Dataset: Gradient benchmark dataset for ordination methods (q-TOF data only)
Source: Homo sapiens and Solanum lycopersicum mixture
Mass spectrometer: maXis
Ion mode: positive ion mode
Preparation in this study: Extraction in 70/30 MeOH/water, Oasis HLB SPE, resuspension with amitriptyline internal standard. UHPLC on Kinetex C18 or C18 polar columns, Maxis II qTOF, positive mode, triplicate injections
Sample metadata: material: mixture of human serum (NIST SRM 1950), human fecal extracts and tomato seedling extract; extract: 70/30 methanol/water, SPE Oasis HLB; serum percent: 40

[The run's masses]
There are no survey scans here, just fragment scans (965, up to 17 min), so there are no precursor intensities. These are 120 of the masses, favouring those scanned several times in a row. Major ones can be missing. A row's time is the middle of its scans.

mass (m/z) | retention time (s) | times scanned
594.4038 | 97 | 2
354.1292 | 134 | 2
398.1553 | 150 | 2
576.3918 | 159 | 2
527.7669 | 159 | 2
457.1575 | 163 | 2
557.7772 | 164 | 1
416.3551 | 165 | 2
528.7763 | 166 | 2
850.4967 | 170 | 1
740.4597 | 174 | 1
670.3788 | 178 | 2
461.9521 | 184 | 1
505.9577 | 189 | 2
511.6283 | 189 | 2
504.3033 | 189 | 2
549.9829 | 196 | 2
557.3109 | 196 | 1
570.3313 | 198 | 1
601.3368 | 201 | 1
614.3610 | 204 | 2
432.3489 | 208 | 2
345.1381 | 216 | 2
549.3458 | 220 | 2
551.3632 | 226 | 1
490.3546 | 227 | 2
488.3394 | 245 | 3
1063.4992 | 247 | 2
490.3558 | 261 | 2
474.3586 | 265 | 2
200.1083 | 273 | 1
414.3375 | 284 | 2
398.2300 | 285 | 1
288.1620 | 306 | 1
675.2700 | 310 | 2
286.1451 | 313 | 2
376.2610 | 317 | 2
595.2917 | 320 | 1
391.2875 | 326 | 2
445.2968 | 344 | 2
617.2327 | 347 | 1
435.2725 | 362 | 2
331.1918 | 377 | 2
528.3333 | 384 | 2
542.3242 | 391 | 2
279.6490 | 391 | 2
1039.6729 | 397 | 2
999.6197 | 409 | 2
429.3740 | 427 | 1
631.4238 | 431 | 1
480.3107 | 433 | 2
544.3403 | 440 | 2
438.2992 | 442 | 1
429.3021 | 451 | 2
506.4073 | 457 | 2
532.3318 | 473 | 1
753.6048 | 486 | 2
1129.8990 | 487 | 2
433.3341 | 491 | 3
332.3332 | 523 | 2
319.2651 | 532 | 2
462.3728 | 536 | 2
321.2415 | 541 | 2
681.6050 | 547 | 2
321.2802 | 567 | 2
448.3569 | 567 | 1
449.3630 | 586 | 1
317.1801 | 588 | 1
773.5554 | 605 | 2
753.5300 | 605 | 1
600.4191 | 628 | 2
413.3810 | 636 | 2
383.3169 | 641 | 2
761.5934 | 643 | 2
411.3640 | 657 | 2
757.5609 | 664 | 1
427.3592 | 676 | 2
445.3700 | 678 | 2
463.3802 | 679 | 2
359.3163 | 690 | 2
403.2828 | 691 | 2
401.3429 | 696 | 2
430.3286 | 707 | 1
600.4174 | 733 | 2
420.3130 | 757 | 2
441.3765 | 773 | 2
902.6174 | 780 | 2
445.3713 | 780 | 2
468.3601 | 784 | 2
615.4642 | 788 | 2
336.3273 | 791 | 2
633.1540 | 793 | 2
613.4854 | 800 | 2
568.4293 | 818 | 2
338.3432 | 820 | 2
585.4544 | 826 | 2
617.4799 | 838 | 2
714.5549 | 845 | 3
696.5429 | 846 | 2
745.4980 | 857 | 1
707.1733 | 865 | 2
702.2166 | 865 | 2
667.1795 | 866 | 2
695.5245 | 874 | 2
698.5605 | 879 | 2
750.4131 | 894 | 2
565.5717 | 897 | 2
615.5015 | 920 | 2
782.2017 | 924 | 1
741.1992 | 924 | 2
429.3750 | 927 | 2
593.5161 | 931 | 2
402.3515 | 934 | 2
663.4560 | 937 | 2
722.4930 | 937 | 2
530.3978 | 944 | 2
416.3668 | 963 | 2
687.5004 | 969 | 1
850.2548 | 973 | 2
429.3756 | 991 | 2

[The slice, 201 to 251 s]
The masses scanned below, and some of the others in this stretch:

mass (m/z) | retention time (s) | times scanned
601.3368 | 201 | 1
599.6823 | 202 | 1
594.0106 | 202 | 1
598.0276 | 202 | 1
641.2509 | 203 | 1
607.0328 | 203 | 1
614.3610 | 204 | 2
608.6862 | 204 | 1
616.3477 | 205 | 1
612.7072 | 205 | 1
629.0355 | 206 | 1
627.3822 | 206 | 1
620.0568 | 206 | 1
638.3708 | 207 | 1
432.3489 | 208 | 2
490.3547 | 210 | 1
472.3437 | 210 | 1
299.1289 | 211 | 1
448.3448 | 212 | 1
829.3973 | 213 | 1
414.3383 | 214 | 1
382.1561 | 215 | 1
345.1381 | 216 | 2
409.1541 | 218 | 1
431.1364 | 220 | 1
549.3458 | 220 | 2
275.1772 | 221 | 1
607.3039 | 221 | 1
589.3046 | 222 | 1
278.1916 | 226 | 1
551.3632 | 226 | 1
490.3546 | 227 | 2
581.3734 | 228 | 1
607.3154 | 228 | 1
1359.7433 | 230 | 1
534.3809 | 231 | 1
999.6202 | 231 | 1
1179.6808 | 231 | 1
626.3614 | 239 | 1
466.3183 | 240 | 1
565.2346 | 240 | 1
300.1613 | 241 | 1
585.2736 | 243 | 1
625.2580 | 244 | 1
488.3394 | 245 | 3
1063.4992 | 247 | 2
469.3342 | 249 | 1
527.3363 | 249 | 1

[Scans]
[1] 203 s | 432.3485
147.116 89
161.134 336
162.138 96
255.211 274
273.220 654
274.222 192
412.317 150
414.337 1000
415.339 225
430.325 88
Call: Likely formula C27H45NO3 ([M+H]+, ion C27H46NO3+). Likely class: Steroids and steroid derivatives. A better scan would help confirm this.
Assigned peaks:
  m/z 414.337 C27H44NO2+ loss of H2O
  m/z 273.220 C19H29O+
  m/z 255.211 C19H27+
  m/z 161.134 C12H17+
Structure candidates for C27H45NO3 [M+H]+, most likely first:
  CC1CNC2(OC3CC4C5CCC6CC(O)CCC6(C)C5CCC4(C)C3C2C)C(O)C1, p=0.16
  Peimine, CC1CCC2N(C1)CC1C3CC4C(CC(O)C5CC(O)CCC54C)C3CCC1C2(C)O, p=0.08
  CC1CNC2C(C)C3C(CC4C5CCC6CC(O)CCC6(C)C5CCC43C)OC2(O)C1, p=0.08
  CC1CNC2(CC1O)OC1CC3C4CCC5CC(O)CCC5(C)C4CCC3(C)C1C2C, p=0.04
  none of these, p=0.64

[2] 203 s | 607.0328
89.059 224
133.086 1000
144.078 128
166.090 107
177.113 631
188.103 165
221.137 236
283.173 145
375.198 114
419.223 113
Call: Fragments with one fitting formula: 133.086 C6H13O3+, 89.059 C4H9O2+. Possible markers: 133.086 (polyethylene glycol unit), 89.059 (polyethylene glycol unit). No confident formula. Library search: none.

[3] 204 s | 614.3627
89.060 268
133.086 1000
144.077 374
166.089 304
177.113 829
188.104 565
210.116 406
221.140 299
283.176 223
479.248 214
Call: Fragments with one fitting formula: 144.077 C5H10N3O2+, 89.060 C4H9O2+. Possible markers: 89.060 (polyethylene glycol unit). No confident formula. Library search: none.

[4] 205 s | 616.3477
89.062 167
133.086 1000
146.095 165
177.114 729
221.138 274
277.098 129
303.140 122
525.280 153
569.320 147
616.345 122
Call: Losses from the precursor: C3H9NO2 to 525.280. No confident formula. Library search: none.

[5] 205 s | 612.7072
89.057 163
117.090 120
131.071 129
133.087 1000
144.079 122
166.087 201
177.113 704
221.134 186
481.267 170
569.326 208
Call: Fragments with one fitting formula: 166.087 C9H12NO2+, 133.087 C6H13O3+, 131.071 C6H11O3+. Possible markers: 133.087 (polyethylene glycol unit). No confident formula. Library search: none.

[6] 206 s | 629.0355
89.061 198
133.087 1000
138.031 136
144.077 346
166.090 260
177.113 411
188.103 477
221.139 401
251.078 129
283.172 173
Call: Fragments with one fitting formula: 144.077 C5H10N3O2+, 133.087 C6H13O3+. Possible markers: 133.087 (polyethylene glycol unit). No confident formula. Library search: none.

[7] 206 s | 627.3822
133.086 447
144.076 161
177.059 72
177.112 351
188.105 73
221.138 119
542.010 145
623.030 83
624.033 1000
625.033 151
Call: Fragments with one fitting formula: 144.076 C5H10N3O2+, 133.086 C6H13O3+. Possible markers: 133.086 (polyethylene glycol unit). No confident formula. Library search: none.

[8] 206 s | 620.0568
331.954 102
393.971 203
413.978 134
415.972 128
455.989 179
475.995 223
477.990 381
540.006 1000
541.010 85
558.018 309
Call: Reads as inorganic or metal-containing ion.

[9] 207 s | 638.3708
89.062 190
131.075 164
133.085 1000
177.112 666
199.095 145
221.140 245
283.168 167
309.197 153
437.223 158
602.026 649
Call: No confident formula. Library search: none.

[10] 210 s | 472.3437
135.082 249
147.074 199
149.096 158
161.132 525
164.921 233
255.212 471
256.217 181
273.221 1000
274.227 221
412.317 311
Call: Tentative composition C29H46NO4+.

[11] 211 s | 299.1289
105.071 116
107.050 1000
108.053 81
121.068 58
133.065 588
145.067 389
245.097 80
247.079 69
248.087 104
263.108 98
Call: Composition C18H19O4+; not identified further. A better scan would help confirm this.
Assigned peaks:
  m/z 263.108 C18H15O2+ loss of 2 H2O
  m/z 245.097 C18H13O+ loss of 3 H2O
  m/z 133.065 C9H9O+
  m/z 107.050 C7H7O+
Structure candidates for C18H18O4 [M+H]+, most likely first:
  Enterolactone, O=C1OCC(Cc2cccc(O)c2)C1Cc1cccc(O)c1, p=0.24
  3,4-bis[(4-hydroxyphenyl)methyl]oxolan-2-one, O=C1OCC(Cc2ccc(O)cc2)C1Cc1ccc(O)cc1, p=0.07
  none of these, p=0.69

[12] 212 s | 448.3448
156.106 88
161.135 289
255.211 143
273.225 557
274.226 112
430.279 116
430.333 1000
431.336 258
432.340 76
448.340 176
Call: Composition C27H46NO4+; not identified further. A better scan would help confirm this.

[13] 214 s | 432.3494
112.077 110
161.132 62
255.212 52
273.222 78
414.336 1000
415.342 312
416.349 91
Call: Likely formula C27H45NO3 ([M+H]+, ion C27H46NO3+). Likely class: Steroids and steroid derivatives. A better scan would help confirm this.
Assigned peaks:
  m/z 414.336 C27H44NO2+ loss of H2O
  m/z 273.222 C19H29O+
  m/z 255.212 C19H27+
  m/z 161.132 C12H17+
Structure candidates for C27H45NO3 [M+H]+, most likely first:
  CC1CNC2(OC3CC4C5CCC6CC(O)CCC6(C)C5CCC4(C)C3C2C)C(O)C1, p=0.16
  Peimine, CC1CCC2N(C1)CC1C3CC4C(CC(O)C5CC(O)CCC54C)C3CCC1C2(C)O, p=0.08
  CC1CNC2C(C)C3C(CC4C5CCC6CC(O)CCC6(C)C5CCC43C)OC2(O)C1, p=0.08
  CC1CNC2(CC1O)OC1CC3C4CCC5CC(O)CCC5(C)C4CCC3(C)C1C2C, p=0.04
  none of these, p=0.64

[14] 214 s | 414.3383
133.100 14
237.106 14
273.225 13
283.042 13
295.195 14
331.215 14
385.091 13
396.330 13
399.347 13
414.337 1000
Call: Tentative composition C27H44NO2+.

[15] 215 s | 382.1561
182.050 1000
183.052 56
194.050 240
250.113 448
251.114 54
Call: Likely CSc1nc(NCC=C(C)C)c2ncn(C3OC(CO)C(O)C3O)c2n1 (C16H23N5O4S, [M+H]+). Likely class: Purine nucleosides.
Assigned peaks:
  m/z 250.113 C11H16N5S+ (*n1cnc2c(NCC=C(C)C)nc(SC)nc21)
  m/z 194.050 C7H8N5S+
  m/z 182.050 C6H8N5S+
Structure candidates for C16H23N5O4S [M+H]+, most likely first:
  CSc1nc(NCC=C(C)C)c2ncn(C3OC(CO)C(O)C3O)c2n1, p=0.74
  none of these, p=0.26

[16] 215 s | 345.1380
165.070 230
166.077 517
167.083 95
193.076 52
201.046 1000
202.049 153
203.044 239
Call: Likely De(carboxymethoxy) cetirizine acetic acid, O=C(O)CN1CCN(C(c2ccccc2)c2ccc(Cl)cc2)CC1 (C19H21ClN2O2, [M+H]+).
Assigned peaks:
  m/z 201.046 C13H10Cl+ (*C(c1ccccc1)c1ccc(Cl)cc1)
  m/z 193.076 C13H9N2+
  m/z 166.077 C13H10+•
  m/z 165.070 C13H9+
Structure candidates for C19H21ClN2O2 [M+H]+, most likely first:
  De(carboxymethoxy) cetirizine acetic acid, O=C(O)CN1CCN(C(c2ccccc2)c2ccc(Cl)cc2)CC1, p=0.78
  none of these, p=0.22

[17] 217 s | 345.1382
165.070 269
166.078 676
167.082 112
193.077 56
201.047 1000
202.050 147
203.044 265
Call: Likely De(carboxymethoxy) cetirizine acetic acid, O=C(O)CN1CCN(C(c2ccccc2)c2ccc(Cl)cc2)CC1 (C19H21ClN2O2, [M+H]+). Likely class: Benzene and substituted derivatives.
Assigned peaks:
  m/z 201.047 C13H10Cl+ (*C(c1ccccc1)c1ccc(Cl)cc1)
  m/z 193.077 C13H9N2+
  m/z 166.078 C13H10+•
  m/z 165.070 C13H9+
Structure candidates for C19H21ClN2O2 [M+H]+, most likely first:
  De(carboxymethoxy) cetirizine acetic acid, O=C(O)CN1CCN(C(c2ccccc2)c2ccc(Cl)cc2)CC1, p=0.78
  none of these, p=0.22

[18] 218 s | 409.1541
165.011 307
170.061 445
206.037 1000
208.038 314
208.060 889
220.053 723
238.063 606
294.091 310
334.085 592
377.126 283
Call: [M+H]+ of C20H25ClN2O5: amlodipine, CCOC(=O)C1=C(COCCN)NC(C)=C(C(=O)OC)C1c1ccccc1Cl.
Assigned peaks:
  m/z 377.126 C19H22ClN2O4+ loss of CH4O
  m/z 334.085 C17H17ClNO4+ (*C1=C(C(=O)OCC)C(c2ccccc2Cl)C(C(=O)OC)=C(C)N1)
  m/z 294.091 C15H17ClNO3+
  m/z 238.063 C12H13ClNO2+
  m/z 220.053 C12H11ClNO+
  m/z 208.060 C10H10NO4+
  m/z 208.038 C7H11ClNO4+
  m/z 206.037 C11H9ClNO+
  m/z 170.061 C11H8NO+
  m/z 165.011 C9H6ClO+
Structure candidates for C20H25ClN2O5 [M+H]+, most likely first:
  amlodipine, CCOC(=O)C1=C(COCCN)NC(C)=C(C(=O)OC)C1c1ccccc1Cl, p=0.97
  none of these, p=0.03

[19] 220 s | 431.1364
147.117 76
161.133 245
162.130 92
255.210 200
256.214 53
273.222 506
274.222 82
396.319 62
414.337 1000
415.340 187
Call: Appears at about the same time as scan 18, and together they fit one molecule, C20H25ClN2O5, as [M+H]+ there and [M+Na]+ here. So this ion is probably C20H25ClN2NaO5+.

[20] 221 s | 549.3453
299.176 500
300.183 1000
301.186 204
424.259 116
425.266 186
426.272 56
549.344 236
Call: Likely formula C32H44N4O4 ([M+H]+, ion C32H45N4O4+). Likely class: Tetrapyrroles and derivatives. A better scan would help confirm this.
Assigned peaks:
  m/z 549.344 C32H45N4O4+ precursor
  m/z 425.266 C25H35N3O3+•
  m/z 424.259 C25H34N3O3+
  m/z 300.183 C18H24N2O2+•
  m/z 299.176 C18H23N2O2+

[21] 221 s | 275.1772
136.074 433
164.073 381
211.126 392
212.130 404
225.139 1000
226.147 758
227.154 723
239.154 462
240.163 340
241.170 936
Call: Likely calcium adduct ion: CaC13H28N2Na+.

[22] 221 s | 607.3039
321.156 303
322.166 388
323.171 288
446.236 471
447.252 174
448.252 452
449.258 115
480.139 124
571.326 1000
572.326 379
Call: Losses from the precursor: HCl to 571.326. No confident formula. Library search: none.

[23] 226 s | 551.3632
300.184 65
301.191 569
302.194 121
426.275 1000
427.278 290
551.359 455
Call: Tentative composition C32H47N4O4+.
Assigned peaks:
  m/z 551.359 C32H47N4O4+ precursor
  m/z 426.275 C25H36N3O3+
  m/z 301.191 C18H25N2O2+

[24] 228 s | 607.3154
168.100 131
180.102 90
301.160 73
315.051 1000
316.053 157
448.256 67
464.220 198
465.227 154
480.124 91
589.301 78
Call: Likely formula C33H42N4O7 ([M+H]+, ion C33H43N4O7+).
Assigned peaks:
  m/z 589.301 C33H41N4O6+ loss of H2O
  m/z 465.227 C28H33O6+
  m/z 301.160 C22H21O+
  m/z 180.102 C10H14NO2+

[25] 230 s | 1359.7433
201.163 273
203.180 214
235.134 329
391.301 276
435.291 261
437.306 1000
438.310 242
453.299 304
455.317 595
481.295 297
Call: Likely Coreanoside F1, CC1CCC2(C(=O)OC3OC(CO)C(O)C(O)C3O)CCC3(C)C(=CCC4C5(C)CC(O)C(O)C(C)(C(=O)OC6C(O)CC7(C)C(CCC8(C)C7CC=C7C9C(C(=O)OC%10OC(CO)C(O)C(O)C%10O)(CCC(C)C9(C)O)CCC78C)C6(CO)C(=O)O)C5CCC43C)C2C1(C)O or a close isomer (C72H110O24, [M+H]+).
Assigned peaks:
  m/z 481.295 C30H41O5+
  m/z 455.317 C29H43O4+
  m/z 453.299 C29H41O4+
  m/z 437.306 C29H41O3+
  m/z 435.291 C29H39O3+
  m/z 391.301 C28H39O+
  m/z 235.134 C14H19O3+
  m/z 203.180 C15H23+
  m/z 201.163 C15H21+
Structure candidates for C72H110O24 [M+H]+, most likely first:
  Coreanoside F1, CC1CCC2(C(=O)OC3OC(CO)C(O)C(O)C3O)CCC3(C)C(=CCC4C5(C)CC(O)C(O)C(C)(C(=O)OC6C(O)CC7(C)C(CCC8(C)C7CC=C7C9C(C(=O)OC%10OC(CO)C(O)C(O)C%10O)(CCC(C)C9(C)O)CCC78C)C6(CO)C(=O)O)C5CCC43C)C2C1(C)O, p=0.26
  CC1(C)CCC2(C(=O)OC3OC(CO)C(O)C(O)C3O)CCC3(C)C(=CCC4C5(C)CC(O)C(O)C(C)(C(=O)OC6C(O)CC7(C)C(CCC8(C)C7CC=C7C9C(O)C(C)(C)CCC9(C(=O)OC9OC(CO)C(O)C(O)C9O)CCC78C)C6(CO)C(=O)O)C5CCC43C)C2C1O, p=0.07
  none of these, p=0.67

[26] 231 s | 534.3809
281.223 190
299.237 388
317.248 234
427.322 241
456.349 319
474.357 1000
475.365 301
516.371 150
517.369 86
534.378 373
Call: Likely formula C31H51NO6 ([M+H]+, ion C31H52NO6+).
Assigned peaks:
  m/z 534.378 C31H52NO6+ precursor
  m/z 516.371 C31H50NO5+ loss of H2O
  m/z 475.365 C29H49NO4+•
  m/z 474.357 C29H48NO4+ loss of C2H4O2
  m/z 456.349 C29H46NO3+ loss of C2H6O3
  m/z 427.322 C28H43O3+
  m/z 317.248 C21H33O2+
  m/z 299.237 C21H31O+

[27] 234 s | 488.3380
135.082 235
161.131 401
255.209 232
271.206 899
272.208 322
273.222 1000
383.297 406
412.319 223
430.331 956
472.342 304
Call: Likely formula C29H45NO5 ([M+H]+, ion C29H46NO5+). Likely class: Steroids and steroid derivatives. A better scan would help confirm this.
Assigned peaks:
  m/z 430.331 C27H44NO3+ loss of C2H2O2
  m/z 273.222 C19H29O+
  m/z 271.206 C19H27O+

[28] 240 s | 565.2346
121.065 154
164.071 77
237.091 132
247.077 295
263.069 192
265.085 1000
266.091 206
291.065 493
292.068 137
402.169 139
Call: Tentatively O=C(C=Cc1ccc2c(c1)C(C(=O)NCCc1ccc(O)cc1)C(c1ccc(O)cc1)O2)NCCc1ccc(O)cc1 or a related isomer (C34H32N2O6, [M+H]+). Likely class: 2-arylbenzofuran flavonoids.
Assigned peaks:
  m/z 402.169 C25H24NO4+
  m/z 291.065 C18H11O4+
  m/z 265.085 C17H13O3+
  m/z 247.077 C17H11O2+
  m/z 237.091 C16H13O2+
  m/z 164.071 C9H10NO2+
  m/z 121.065 C8H9O+
Structure candidates for C34H32N2O6 [M+H]+, most likely first:
  O=C(C=Cc1ccc2c(c1)C(C(=O)NCCc1ccc(O)cc1)C(c1ccc(O)cc1)O2)NCCc1ccc(O)cc1, p=0.44
  none of these, p=0.56

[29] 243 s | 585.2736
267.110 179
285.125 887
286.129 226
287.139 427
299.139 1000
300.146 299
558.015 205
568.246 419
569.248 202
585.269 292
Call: Tentative composition C33H37N4O6+. Likely class: Tetrapyrroles and derivatives.
Assigned peaks:
  m/z 585.269 C33H37N4O6+ precursor
  m/z 568.246 C33H34N3O6+ loss of NH3
  m/z 300.146 C14H22NO6+
  m/z 299.139 C17H19N2O3+
  m/z 287.139 C16H19N2O3+
  m/z 285.125 C16H17N2O3+
Structure candidates for C33H36N4O6 [M+H]+, most likely first:
  C=CC1=C(C)C(=O)NC1=Cc1[nH]c(Cc2[nH]c(C=C3N=C4OCCC4=C3C)c(C)c2CCC(=O)O)c(CCC(=O)O)c1C, p=0.14
  C=C=c1c(C)c(O)[nH]c1=Cc1[nH]c(Cc2[nH]c(C=c3[nH]c(O)c(C)c3=C=C)c(C)c2CCC(=O)O)c(CCC(=O)O)c1C, p=0.13
  Lumirubin, C=CC1=C(C)C(=Cc2[nH]c(CC3=C(CCC(=O)O)C4(C)CC=C5C(=CC4=N3)NC(=O)C5C)c(CCC(=O)O)c2C)NC1=O, p=0.11
  CC=C1C(=Cc2[nH]c(C=c3[nH]c4c(c3CCC(=O)O)CCC3=C(CC)C(=O)N=C3C=4)c(CCC(=O)O)c2C)NC(=O)C1C, p=0.04
  none of these, p=0.58

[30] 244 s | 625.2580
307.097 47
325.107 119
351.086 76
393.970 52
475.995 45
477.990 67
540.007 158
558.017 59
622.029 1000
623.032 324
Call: Composition C36H37N2O8+; not identified further. Much of the strong signal is not assigned to this ion.

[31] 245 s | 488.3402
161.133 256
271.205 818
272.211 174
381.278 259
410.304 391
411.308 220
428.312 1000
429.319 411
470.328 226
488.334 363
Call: Likely formula C29H45NO5 ([M+H]+, ion C29H46NO5+). Likely class: Steroids and steroid derivatives.
Assigned peaks:
  m/z 488.334 C29H46NO5+ precursor
  m/z 470.328 C29H44NO4+ loss of H2O
  m/z 410.304 C24H42O5+•
  m/z 381.278 C26H37O2+
  m/z 271.205 C19H27O+
  m/z 161.133 C12H17+

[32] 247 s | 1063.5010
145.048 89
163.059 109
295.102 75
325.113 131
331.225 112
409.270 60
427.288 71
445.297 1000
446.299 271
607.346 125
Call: Likely formula C50H78O24 ([M+H]+, ion C50H79O24+). Likely class: Steroids and steroid derivatives.
Assigned peaks:
  m/z 607.346 C33H51O10+
  m/z 445.297 C27H41O5+
  m/z 325.113 C12H21O10+
  m/z 295.102 C11H19O9+

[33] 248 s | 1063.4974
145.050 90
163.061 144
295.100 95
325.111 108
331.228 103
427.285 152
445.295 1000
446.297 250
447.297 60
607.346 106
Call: Likely formula C50H78O24 ([M+H]+, ion C50H79O24+). Likely class: Steroids and steroid derivatives.
Assigned peaks:
  m/z 607.346 C33H51O10+
  m/z 445.295 C27H41O5+
  m/z 427.285 C27H39O4+
  m/z 331.228 C21H31O3+
  m/z 163.061 C6H11O5+
  m/z 145.050 C6H9O4+

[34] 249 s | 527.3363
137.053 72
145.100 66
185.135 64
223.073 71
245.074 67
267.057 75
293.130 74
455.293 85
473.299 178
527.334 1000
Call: Tentative composition C30H48NaO6+. A better scan would help confirm this.

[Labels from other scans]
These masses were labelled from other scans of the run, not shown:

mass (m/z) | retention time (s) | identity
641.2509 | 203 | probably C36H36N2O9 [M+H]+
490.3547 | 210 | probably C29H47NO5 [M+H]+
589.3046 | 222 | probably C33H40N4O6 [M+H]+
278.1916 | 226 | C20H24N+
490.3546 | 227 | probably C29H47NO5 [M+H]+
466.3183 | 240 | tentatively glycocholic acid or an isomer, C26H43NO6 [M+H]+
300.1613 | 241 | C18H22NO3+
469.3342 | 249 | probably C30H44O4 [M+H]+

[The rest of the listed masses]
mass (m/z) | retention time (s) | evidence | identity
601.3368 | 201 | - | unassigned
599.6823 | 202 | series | probably an ethoxylated polymer, in a series 44.026 Da apart in neutral mass
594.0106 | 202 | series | probably an ethoxylated polymer, in a series 44.026 Da apart in neutral mass
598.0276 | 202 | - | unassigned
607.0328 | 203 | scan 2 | unassigned
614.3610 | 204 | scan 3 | unassigned
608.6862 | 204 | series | probably an ethoxylated polymer, in a series 44.026 Da apart in neutral mass
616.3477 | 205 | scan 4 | unassigned
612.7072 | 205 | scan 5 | unassigned
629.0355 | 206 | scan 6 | unassigned
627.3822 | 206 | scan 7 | unassigned
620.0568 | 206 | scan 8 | probably an inorganic or metal-containing ion
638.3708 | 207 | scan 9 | unassigned
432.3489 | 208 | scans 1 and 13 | probably C27H45NO3 [M+H]+
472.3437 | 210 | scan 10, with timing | probably [M+H-H2O]+ of the molecule that gives 490.3547 (C29H47NO5)
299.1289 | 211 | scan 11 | probably C18H19O4+
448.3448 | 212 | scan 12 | probably C27H46NO4+
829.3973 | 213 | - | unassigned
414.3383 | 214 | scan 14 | tentatively C27H44NO2+
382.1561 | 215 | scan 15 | likely CSc1nc(NCC=C(C)C)c2ncn(C3OC(CO)C(O)C3O)c2n1, C16H23N5O4S [M+H]+
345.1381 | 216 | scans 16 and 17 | likely De(carboxymethoxy) cetirizine acetic acid, C19H21ClN2O2 [M+H]+
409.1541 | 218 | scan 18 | amlodipine, C20H25ClN2O5 [M+H]+
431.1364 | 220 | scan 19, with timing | probably [M+Na]+ of the molecule that gives 409.1541 (amlodipine)
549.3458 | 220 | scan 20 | probably C32H44N4O4 [M+H]+
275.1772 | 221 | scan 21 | probably a calcium adduct ion
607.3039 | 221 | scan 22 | unassigned
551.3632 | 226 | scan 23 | tentatively C32H47N4O4+
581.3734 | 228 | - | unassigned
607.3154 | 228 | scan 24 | probably C33H42N4O7 [M+H]+
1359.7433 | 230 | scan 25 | likely Coreanoside F1 or an isomer, C72H110O24 [M+H]+
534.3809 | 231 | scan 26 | probably C31H51NO6 [M+H]+
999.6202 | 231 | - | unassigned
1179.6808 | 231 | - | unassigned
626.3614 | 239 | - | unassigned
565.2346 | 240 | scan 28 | tentatively O=C(C=Cc1ccc2c(c1)C(C(=O)NCCc1ccc(O)cc1)C(c1ccc(O)cc1)O2)NCCc1ccc(O)cc1 or an isomer, C34H32N2O6 [M+H]+
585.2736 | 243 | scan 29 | tentatively C33H37N4O6+
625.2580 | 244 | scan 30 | probably C36H37N2O8+ (the spectrum may be mixed)
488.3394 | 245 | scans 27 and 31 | probably C29H45NO5 [M+H]+
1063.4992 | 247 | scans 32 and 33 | probably C50H78O24 [M+H]+
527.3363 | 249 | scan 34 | tentatively C30H48NaO6+

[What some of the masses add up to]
- At 210 s, 2 masses probably come from one molecule, C29H47NO5: 490.3547 [M+H]+ and 472.3437 [M+H-H2O]+.
- At 218 s, 2 masses probably come from one molecule, amlodipine (C20H25ClN2O5): 409.1541 [M+H]+ and 431.1364 [M+Na]+.